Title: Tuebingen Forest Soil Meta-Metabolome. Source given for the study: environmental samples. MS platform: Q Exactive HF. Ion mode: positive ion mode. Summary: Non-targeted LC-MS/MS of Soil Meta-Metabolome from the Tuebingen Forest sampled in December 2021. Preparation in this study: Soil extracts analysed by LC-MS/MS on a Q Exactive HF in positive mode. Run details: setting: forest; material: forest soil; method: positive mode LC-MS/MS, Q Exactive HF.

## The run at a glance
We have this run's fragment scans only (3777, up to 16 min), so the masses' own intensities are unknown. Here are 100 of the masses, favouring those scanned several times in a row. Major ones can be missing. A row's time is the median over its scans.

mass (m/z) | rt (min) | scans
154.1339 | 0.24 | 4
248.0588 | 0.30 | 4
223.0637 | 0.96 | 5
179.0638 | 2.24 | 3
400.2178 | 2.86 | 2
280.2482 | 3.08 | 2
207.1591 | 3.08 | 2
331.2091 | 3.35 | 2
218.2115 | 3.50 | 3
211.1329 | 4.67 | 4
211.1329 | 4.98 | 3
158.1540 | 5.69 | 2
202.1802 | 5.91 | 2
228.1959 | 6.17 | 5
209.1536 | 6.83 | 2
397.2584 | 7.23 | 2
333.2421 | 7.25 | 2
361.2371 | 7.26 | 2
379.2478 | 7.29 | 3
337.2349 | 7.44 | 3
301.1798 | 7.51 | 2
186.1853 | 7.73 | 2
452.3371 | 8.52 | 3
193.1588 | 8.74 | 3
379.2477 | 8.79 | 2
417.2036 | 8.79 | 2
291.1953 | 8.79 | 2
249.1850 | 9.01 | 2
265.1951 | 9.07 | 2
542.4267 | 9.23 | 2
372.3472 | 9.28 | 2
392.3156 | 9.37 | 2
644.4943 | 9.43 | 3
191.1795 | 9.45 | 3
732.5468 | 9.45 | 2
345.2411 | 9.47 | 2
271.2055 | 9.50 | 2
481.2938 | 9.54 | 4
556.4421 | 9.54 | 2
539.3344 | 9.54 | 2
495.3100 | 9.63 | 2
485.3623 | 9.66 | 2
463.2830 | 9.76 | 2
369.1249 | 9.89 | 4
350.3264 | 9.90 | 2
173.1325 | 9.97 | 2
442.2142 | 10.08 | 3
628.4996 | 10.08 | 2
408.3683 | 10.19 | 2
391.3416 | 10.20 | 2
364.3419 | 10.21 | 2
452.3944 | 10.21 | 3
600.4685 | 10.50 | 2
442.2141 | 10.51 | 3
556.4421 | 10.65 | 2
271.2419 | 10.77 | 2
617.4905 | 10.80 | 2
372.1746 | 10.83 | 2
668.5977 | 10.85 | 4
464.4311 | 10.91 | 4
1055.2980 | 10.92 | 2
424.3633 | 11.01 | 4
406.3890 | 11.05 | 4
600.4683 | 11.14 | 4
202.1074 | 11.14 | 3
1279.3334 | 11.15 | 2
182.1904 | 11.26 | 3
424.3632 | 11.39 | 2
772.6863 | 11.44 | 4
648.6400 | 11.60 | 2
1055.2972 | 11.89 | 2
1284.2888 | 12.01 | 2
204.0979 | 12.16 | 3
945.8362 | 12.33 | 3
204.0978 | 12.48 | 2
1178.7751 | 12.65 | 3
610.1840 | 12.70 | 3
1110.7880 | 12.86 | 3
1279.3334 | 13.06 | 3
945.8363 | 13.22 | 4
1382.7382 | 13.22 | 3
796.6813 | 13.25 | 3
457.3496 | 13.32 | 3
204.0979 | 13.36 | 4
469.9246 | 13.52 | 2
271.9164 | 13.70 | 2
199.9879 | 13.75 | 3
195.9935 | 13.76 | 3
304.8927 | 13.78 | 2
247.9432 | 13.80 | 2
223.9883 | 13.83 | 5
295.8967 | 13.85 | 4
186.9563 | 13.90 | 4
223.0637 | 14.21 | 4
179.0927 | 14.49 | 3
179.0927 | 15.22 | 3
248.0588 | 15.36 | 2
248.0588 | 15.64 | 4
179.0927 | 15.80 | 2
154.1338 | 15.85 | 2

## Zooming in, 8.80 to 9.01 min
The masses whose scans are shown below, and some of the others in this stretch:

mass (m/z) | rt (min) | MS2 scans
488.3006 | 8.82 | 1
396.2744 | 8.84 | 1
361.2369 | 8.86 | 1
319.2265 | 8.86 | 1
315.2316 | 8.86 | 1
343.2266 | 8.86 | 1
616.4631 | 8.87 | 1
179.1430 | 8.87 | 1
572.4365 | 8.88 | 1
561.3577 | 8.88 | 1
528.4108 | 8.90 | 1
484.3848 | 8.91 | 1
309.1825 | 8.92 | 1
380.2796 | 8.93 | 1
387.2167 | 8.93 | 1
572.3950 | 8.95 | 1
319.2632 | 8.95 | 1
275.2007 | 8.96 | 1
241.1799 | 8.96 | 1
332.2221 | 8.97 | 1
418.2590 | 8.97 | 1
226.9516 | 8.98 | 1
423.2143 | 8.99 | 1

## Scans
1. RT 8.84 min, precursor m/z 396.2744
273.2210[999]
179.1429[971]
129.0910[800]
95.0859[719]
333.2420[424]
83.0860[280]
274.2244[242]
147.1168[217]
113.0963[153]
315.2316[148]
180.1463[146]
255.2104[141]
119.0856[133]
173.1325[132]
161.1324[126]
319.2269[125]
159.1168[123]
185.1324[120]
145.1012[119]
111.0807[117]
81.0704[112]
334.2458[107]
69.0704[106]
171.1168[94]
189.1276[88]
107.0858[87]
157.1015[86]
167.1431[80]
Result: Likely formula C22H34O5 ([M+NH4]+, ion C22H38NO5+).
Annotated peaks: 69.0704 = C5H9+; 81.0704 = C6H9+; 83.0860 = C6H11+; 95.0859 = C7H11+; 107.0858 = C8H11+; 111.0807 = C7H11O+; 113.0963 = C7H13O+; 119.0856 = C9H11+; 129.0910 = C7H13O2+; 145.1012 = C11H13+; 147.1168 = C11H15+; 157.1015 = C12H13+; 159.1168 = C12H15+; 161.1324 = C12H17+; 167.1431 = C11H19O+; 171.1168 = C13H15+; 173.1325 = C13H17+; 179.1429 = C12H19O+; 185.1324 = C14H17+; 189.1276 = C13H17O+; 255.2104 = C19H27+; 273.2210 = C19H29O+ (C3H9NO4 lost); 315.2316 = C21H31O2+; 319.2269 = C20H31O3+ (C2H7NO2 lost)

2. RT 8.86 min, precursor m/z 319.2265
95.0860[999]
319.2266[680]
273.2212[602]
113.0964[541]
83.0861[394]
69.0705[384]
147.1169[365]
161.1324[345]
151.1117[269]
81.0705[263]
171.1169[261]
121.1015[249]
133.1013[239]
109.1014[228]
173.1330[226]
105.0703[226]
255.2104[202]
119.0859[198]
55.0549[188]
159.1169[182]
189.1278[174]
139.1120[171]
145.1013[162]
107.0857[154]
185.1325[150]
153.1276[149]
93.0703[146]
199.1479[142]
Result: The ion is C20H31O3+.
Annotated peaks: 55.0549 = C4H7+; 69.0705 = C5H9+; 81.0705 = C6H9+; 83.0861 = C6H11+; 93.0703 = C7H9+; 95.0860 = C7H11+; 105.0703 = C8H9+; 107.0857 = C8H11+; 109.1014 = C8H13+; 113.0964 = C7H13O+; 119.0859 = C9H11+; 121.1015 = C9H13+ (C11H18O3 lost); 133.1013 = C10H13+ (C10H18O3 lost); 139.1120 = C9H15O+ (C11H16O2 lost); 145.1013 = C11H13+ (C9H18O3 lost); 147.1169 = C11H15+ (C9H16O3 lost); 151.1117 = C10H15O+ (C10H16O2 lost); 153.1276 = C10H17O+ (C10H14O2 lost); 159.1169 = C12H15+ (C8H16O3 lost); 161.1324 = C12H17+ (C8H14O3 lost); 171.1169 = C13H15+ (C7H16O3 lost); 173.1330 = C13H17+ (C7H14O3 lost); 185.1325 = C14H17+ (C6H14O3 lost); 189.1278 = C13H17O+ (C7H14O2 lost); 199.1479 = C15H19+ (C5H12O3 lost); 255.2104 = C19H27+ (CH2O2 + H2O lost); 273.2212 = C19H29O+ (CH2O2 lost); 319.2266 = precursor

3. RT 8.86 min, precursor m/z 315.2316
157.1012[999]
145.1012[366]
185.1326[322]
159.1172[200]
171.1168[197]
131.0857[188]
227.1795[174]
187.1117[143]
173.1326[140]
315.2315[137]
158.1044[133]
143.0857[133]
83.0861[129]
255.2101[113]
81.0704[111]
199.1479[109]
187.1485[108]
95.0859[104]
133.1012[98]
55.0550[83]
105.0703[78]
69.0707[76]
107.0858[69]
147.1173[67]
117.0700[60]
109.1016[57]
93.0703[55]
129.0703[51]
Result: The ion is C21H31O2+.
Annotated peaks: 55.0550 = C4H7+; 69.0707 = C5H9+; 81.0704 = C6H9+; 83.0861 = C6H11+; 93.0703 = C7H9+; 95.0859 = C7H11+; 105.0703 = C8H9+; 107.0858 = C8H11+; 109.1016 = C8H13+; 117.0700 = C9H9+ (C12H22O2 lost); 129.0703 = C10H9+ (C11H22O2 lost); 131.0857 = C10H11+ (C11H20O2 lost); 133.1012 = C10H13+ (C11H18O2 lost); 143.0857 = C11H11+ (C10H20O2 lost); 145.1012 = C11H13+ (C10H18O2 lost); 147.1173 = C11H15+ (C10H16O2 lost); 157.1012 = C12H13+ (C9H18O2 lost); 159.1172 = C12H15+ (C9H16O2 lost); 171.1168 = C13H15+ (C8H16O2 lost); 173.1326 = C13H17+ (C8H14O2 lost); 185.1326 = C14H17+ (C7H14O2 lost); 187.1117 = C13H15O+ (C8H16O lost); 187.1485 = C14H19+ (C7H12O2 lost); 199.1479 = C15H19+ (C6H12O2 lost); 227.1795 = C17H23+ (C4H8O2 lost); 315.2315 = precursor

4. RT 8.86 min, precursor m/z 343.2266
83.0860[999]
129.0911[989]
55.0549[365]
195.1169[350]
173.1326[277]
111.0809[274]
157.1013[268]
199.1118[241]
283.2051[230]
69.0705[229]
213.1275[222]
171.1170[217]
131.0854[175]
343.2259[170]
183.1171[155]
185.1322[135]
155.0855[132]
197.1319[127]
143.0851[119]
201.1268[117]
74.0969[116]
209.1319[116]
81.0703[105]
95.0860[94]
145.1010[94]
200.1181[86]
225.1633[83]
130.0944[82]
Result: The ion is C22H31O3+.
Annotated peaks: 55.0549 = C4H7+; 69.0705 = C5H9+; 81.0703 = C6H9+; 83.0860 = C6H11+; 95.0860 = C7H11+; 111.0809 = C7H11O+; 129.0911 = C7H13O2+; 131.0854 = C10H11+; 143.0851 = C11H11+; 145.1010 = C11H13+ (C11H18O3 lost); 155.0855 = C12H11+ (C10H20O3 lost); 157.1013 = C12H13+ (C10H18O3 lost); 171.1170 = C13H15+ (C9H16O3 lost); 173.1326 = C13H17+ (C9H14O3 lost); 183.1171 = C14H15+ (C8H16O3 lost); 185.1322 = C14H17+ (C8H14O3 lost); 195.1169 = C15H15+ (C7H16O3 lost); 199.1118 = C14H15O+ (C8H16O2 lost); 213.1275 = C15H17O+ (C7H14O2 lost); 225.1633 = C17H21+ (C5H10O3 lost); 343.2259 = precursor

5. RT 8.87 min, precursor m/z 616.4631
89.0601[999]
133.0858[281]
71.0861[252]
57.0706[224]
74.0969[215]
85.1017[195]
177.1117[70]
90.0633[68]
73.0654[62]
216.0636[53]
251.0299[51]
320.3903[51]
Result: The ion is C30H66NO11+. Likely class: Organooxygen compounds.
Annotated peaks: 57.0706 = C4H9+; 71.0861 = C5H11+; 73.0654 = C4H9O+; 85.1017 = C6H13+; 89.0601 = C4H9O2+; 133.0858 = C6H13O3+; 177.1117 = C8H17O4+

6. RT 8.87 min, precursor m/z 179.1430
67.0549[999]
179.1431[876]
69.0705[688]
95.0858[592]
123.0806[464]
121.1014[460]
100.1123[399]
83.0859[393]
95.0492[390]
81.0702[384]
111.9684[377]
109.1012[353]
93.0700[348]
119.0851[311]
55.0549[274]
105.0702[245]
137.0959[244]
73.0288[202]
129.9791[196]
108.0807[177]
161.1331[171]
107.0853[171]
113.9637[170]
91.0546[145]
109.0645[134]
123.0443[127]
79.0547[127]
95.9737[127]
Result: The ion is C12H19O+.
Annotated peaks: 55.0549 = C4H7+ (C8H12O lost); 67.0549 = C5H7+ (C7H12O lost); 69.0705 = C5H9+ (C7H10O lost); 79.0547 = C6H7+ (C6H12O lost); 81.0702 = C6H9+ (C6H10O lost); 83.0859 = C6H11+ (C6H8O lost); 91.0546 = C7H7+ (C5H12O lost); 93.0700 = C7H9+ (C5H10O lost); 95.0492 = C6H7O+ (C6H12 lost); 95.0858 = C7H11+ (C5H8O lost); 105.0702 = C8H9+ (C4H10O lost); 107.0853 = C8H11+ (C4H8O lost); 109.0645 = C7H9O+ (C5H10 lost); 109.1012 = C8H13+ (C4H6O lost); 119.0851 = C9H11+ (C3H8O lost); 121.1014 = C9H13+ (C3H6O lost); 123.0806 = C8H11O+ (C4H8 lost); 137.0959 = C9H13O+ (C3H6 lost); 161.1331 = C12H17+ (H2O lost); 179.1431 = precursor

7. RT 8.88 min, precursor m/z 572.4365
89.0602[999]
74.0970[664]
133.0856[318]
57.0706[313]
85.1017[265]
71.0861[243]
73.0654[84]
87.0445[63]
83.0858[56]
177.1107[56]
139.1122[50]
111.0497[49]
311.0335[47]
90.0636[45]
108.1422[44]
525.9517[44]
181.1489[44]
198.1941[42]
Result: The ion is C28H62NO10+. Likely class: Organooxygen compounds.
Annotated peaks: 57.0706 = C4H9+; 71.0861 = C5H11+; 73.0654 = C4H9O+; 83.0858 = C6H11+; 85.1017 = C6H13+; 87.0445 = C4H7O2+; 89.0602 = C4H9O2+; 133.0856 = C6H13O3+; 139.1122 = C9H15O+

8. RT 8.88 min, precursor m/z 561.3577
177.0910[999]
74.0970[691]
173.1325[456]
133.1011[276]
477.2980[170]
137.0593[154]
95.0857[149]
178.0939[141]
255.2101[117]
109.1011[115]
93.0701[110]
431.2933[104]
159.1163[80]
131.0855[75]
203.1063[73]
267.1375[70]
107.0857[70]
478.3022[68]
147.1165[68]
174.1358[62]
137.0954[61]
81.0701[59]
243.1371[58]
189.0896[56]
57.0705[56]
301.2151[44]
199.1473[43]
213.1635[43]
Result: Low-mass fragments fit 173.1325 C13H17+, 133.1011 C10H13+, 131.0855 C10H11+, 109.1011 C8H13+, 107.0857 C8H11+, 95.0857 C7H11+, 93.0701 C7H9+, 81.0701 C6H9+, 74.0970 C4H12N+.

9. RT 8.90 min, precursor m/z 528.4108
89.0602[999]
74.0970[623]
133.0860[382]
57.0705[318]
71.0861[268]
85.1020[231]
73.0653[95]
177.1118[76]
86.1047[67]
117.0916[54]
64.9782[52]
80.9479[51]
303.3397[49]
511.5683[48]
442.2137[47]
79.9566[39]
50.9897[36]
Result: The ion is C26H58NO9+. Likely class: Organooxygen compounds.
Annotated peaks: 57.0705 = C4H9+; 71.0861 = C5H11+; 73.0653 = C4H9O+; 85.1020 = C6H13+; 89.0602 = C4H9O2+; 117.0916 = C6H13O2+; 133.0860 = C6H13O3+; 177.1118 = C8H17O4+

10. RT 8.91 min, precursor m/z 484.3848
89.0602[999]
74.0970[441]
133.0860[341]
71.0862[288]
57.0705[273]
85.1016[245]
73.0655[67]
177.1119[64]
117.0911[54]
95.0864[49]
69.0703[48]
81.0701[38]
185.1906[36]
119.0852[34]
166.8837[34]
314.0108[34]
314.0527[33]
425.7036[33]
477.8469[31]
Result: The ion is C24H54NO8+. Likely class: Organooxygen compounds.
Annotated peaks: 57.0705 = C4H9+; 69.0703 = C5H9+; 71.0862 = C5H11+; 73.0655 = C4H9O+; 85.1016 = C6H13+; 89.0602 = C4H9O2+; 95.0864 = C7H11+; 117.0911 = C6H13O2+; 133.0860 = C6H13O3+; 177.1119 = C8H17O4+

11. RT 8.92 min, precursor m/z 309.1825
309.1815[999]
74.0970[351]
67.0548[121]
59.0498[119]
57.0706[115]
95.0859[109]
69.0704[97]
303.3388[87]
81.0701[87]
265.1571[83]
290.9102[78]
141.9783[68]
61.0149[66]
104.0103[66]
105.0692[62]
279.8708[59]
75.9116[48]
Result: Low-mass fragments fit 95.0859 C7H11+, 81.0701 C6H9+, 74.0970 C4H12N+, 69.0704 C5H9+, 67.0548 C5H7+, 59.0498 C3H7O+.

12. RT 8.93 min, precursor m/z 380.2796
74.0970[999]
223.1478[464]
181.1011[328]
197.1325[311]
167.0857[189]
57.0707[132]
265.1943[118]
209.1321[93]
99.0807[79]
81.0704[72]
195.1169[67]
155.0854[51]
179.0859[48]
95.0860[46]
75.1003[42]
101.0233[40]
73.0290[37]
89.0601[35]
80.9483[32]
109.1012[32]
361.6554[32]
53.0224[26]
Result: Ion formula probably C22H38NO4+.
Annotated peaks: 57.0707 = C4H9+; 74.0970 = C4H12N+; 81.0704 = C6H9+; 95.0860 = C7H11+; 99.0807 = C6H11O+; 155.0854 = C12H11+; 167.0857 = C13H11+; 179.0859 = C14H11+; 181.1011 = C14H13+; 195.1169 = C15H15+; 197.1325 = C15H17+; 209.1321 = C16H17+

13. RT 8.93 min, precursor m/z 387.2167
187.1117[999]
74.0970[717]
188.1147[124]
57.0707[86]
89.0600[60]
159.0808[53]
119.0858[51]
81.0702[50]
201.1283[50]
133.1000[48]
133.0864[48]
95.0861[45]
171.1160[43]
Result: Likely formula C23H30O5 ([M+H]+, ion C23H31O5+). Likely class: Prenol lipids. A better scan would help confirm this.
Annotated peaks: 57.0707 = C4H9+; 81.0702 = C6H9+; 95.0861 = C7H11+; 119.0858 = C9H11+; 159.0808 = C11H11O+; 187.1117 = C13H15O+; 201.1283 = C14H17O+ (C9H14O4 lost)

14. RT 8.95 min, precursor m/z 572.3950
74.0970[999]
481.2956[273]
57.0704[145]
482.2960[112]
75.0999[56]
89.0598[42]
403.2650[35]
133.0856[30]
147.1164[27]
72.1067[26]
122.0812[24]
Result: Ion formula probably C34H54NO6+.
Annotated peaks: 57.0704 = C4H9+; 74.0970 = C4H12N+

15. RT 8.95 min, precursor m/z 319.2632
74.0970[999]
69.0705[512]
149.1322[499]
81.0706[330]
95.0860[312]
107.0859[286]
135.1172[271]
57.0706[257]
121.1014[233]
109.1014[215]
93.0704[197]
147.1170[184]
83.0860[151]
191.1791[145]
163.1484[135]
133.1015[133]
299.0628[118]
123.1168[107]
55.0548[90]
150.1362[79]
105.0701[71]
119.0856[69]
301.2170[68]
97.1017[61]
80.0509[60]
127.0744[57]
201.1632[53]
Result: The ion is C21H35O2+.
Annotated peaks: 55.0548 = C4H7+; 57.0706 = C4H9+; 69.0705 = C5H9+; 81.0706 = C6H9+; 83.0860 = C6H11+; 93.0704 = C7H9+; 95.0860 = C7H11+; 97.1017 = C7H13+; 105.0701 = C8H9+; 107.0859 = C8H11+; 109.1014 = C8H13+; 119.0856 = C9H11+; 121.1014 = C9H13+ (C12H22O2 lost); 123.1168 = C9H15+ (C12H20O2 lost); 133.1015 = C10H13+ (C11H22O2 lost); 135.1172 = C10H15+ (C11H20O2 lost); 147.1170 = C11H15+ (C10H20O2 lost); 149.1322 = C11H17+ (C10H18O2 lost); 163.1484 = C12H19+ (C9H16O2 lost); 191.1791 = C14H23+ (C7H12O2 lost)

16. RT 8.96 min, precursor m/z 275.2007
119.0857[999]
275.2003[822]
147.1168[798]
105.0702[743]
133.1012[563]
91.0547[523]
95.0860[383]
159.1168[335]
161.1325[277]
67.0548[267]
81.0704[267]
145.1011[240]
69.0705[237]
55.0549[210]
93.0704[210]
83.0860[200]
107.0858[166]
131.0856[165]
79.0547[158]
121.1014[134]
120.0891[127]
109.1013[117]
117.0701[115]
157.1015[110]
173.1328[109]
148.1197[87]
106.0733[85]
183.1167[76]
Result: The ion is C18H27O2+. Likely class: Fatty Acyls.
Annotated peaks: 55.0549 = C4H7+; 67.0548 = C5H7+; 69.0705 = C5H9+; 79.0547 = C6H7+ (C12H20O2 lost); 81.0704 = C6H9+ (C12H18O2 lost); 83.0860 = C6H11+ (C12H16O2 lost); 91.0547 = C7H7+ (C11H20O2 lost); 93.0704 = C7H9+ (C11H18O2 lost); 95.0860 = C7H11+ (C11H16O2 lost); 105.0702 = C8H9+ (C10H18O2 lost); 107.0858 = C8H11+ (C10H16O2 lost); 109.1013 = C8H13+ (C10H14O2 lost); 117.0701 = C9H9+ (C9H18O2 lost); 119.0857 = C9H11+ (C9H16O2 lost); 121.1014 = C9H13+ (C9H14O2 lost); 131.0856 = C10H11+ (C8H16O2 lost); 133.1012 = C10H13+ (C8H14O2 lost); 145.1011 = C11H13+ (C7H14O2 lost); 147.1168 = C11H15+ (C7H12O2 lost); 157.1015 = C12H13+ (C6H14O2 lost); 159.1168 = C12H15+ (C6H12O2 lost); 161.1325 = C12H17+ (C6H10O2 lost); 173.1328 = C13H17+ (C5H10O2 lost); 275.2003 = precursor

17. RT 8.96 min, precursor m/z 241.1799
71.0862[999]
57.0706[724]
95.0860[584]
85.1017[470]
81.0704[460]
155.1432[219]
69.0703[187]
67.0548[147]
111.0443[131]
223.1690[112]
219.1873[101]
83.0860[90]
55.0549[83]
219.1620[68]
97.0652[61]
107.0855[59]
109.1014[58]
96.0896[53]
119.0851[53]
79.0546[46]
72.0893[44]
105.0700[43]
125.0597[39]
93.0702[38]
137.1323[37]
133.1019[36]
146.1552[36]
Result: Ion formula probably C14H25O3+. The call may need more than this one scan.
Annotated peaks: 55.0549 = C4H7+ (C10H18O3 lost); 57.0706 = C4H9+ (C10H16O3 lost); 67.0548 = C5H7+ (C9H18O3 lost); 69.0703 = C5H9+ (C9H16O3 lost); 71.0862 = C5H11+ (C9H14O3 lost); 79.0546 = C6H7+ (C8H18O3 lost); 81.0704 = C6H9+ (C8H16O3 lost); 83.0860 = C6H11+ (C8H14O3 lost); 85.1017 = C6H13+ (C8H12O3 lost); 95.0860 = C7H11+ (C7H14O3 lost); 97.0652 = C6H9O+ (C8H16O2 lost); 105.0700 = C8H9+; 107.0855 = C8H11+ (C6H14O3 lost); 109.1014 = C8H13+ (C6H12O3 lost); 111.0443 = C6H7O2+ (C8H18O lost); 119.0851 = C9H11+; 155.1432 = C10H19O+ (C4H6O2 lost); 223.1690 = C14H23O2+ (H2O lost)

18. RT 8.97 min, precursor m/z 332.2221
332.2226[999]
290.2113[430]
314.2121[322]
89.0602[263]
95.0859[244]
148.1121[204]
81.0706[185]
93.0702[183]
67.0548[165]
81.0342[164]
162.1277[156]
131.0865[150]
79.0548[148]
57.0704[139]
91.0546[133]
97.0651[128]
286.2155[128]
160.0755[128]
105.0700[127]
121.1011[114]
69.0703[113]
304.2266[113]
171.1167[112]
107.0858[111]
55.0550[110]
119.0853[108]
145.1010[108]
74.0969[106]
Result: The ion is C20H30NO3+.
Annotated peaks: 55.0550 = C4H7+; 57.0704 = C4H9+; 67.0548 = C5H7+; 69.0703 = C5H9+; 74.0969 = C4H12N+; 79.0548 = C6H7+; 81.0342 = C5H5O+; 81.0706 = C6H9+; 91.0546 = C7H7+; 93.0702 = C7H9+; 95.0859 = C7H11+; 97.0651 = C6H9O+; 105.0700 = C8H9+; 107.0858 = C8H11+; 119.0853 = C9H11+; 121.1011 = C9H13+; 131.0865 = C10H11+; 145.1010 = C11H13+ (C9H17NO3 lost); 148.1121 = C10H14N+ (C10H16O3 lost); 160.0755 = C10H10NO+ (C10H20O2 lost); 162.1277 = C11H16N+ (C9H14O3 lost); 171.1167 = C13H15+ (C7H15NO3 lost); 290.2113 = C18H28NO2+ (C2H2O lost); 314.2121 = C20H28NO2+ (H2O lost); 332.2226 = precursor

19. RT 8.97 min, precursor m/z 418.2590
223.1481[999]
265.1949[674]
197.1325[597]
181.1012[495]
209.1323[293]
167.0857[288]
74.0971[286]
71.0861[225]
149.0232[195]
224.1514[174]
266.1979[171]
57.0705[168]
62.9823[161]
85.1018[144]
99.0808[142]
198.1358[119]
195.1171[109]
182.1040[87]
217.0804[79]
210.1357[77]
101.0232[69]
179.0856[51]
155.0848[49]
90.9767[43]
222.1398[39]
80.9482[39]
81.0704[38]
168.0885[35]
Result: The ion is C24H36NO5+.
Annotated peaks: 57.0705 = C4H9+; 71.0861 = C5H11+; 85.1018 = C6H13+; 99.0808 = C6H11O+; 101.0232 = C4H5O3+; 149.0232 = C8H5O3+; 167.0857 = C13H11+; 179.0856 = C14H11+; 181.1012 = C14H13+; 195.1171 = C15H15+; 197.1325 = C15H17+; 209.1323 = C16H17+; 223.1481 = C17H19+ (C7H17NO5 lost); 265.1949 = C20H25+ (C4H11NO5 lost)

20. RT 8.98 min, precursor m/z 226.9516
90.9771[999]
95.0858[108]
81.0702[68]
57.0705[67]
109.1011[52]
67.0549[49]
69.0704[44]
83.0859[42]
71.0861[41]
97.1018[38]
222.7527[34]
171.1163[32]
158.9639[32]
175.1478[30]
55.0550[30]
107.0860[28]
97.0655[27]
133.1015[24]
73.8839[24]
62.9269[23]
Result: Likely salt cluster ion.

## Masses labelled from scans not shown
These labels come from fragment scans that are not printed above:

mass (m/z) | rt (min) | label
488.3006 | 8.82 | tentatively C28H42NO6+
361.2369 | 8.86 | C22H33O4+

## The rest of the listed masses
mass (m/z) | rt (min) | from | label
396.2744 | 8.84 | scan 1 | probably C22H34O5 [M+NH4]+
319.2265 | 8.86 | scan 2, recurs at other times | C20H31O3+ (perhaps background, or a peak's tail)
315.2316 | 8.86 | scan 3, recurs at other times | C21H31O2+ (perhaps background, or a peak's tail)
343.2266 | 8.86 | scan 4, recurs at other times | C22H31O3+ (perhaps background, or a peak's tail)
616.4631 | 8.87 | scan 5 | C30H66NO11+
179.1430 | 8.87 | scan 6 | C12H19O+
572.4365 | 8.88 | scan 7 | C28H62NO10+
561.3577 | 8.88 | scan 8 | unassigned
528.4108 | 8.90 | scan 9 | C26H58NO9+
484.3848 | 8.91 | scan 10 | C24H54NO8+
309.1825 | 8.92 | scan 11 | unassigned
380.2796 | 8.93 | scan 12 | tentatively C22H38NO4+
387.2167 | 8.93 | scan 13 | probably C23H30O5 [M+H]+
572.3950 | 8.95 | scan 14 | tentatively C34H54NO6+
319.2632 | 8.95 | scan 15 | C21H35O2+
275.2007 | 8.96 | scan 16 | C18H27O2+
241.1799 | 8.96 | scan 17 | tentatively C14H25O3+
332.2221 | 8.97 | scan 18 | C20H30NO3+
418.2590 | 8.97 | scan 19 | C24H36NO5+
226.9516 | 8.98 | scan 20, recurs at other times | probably a salt cluster ion (perhaps background, or a peak's tail)
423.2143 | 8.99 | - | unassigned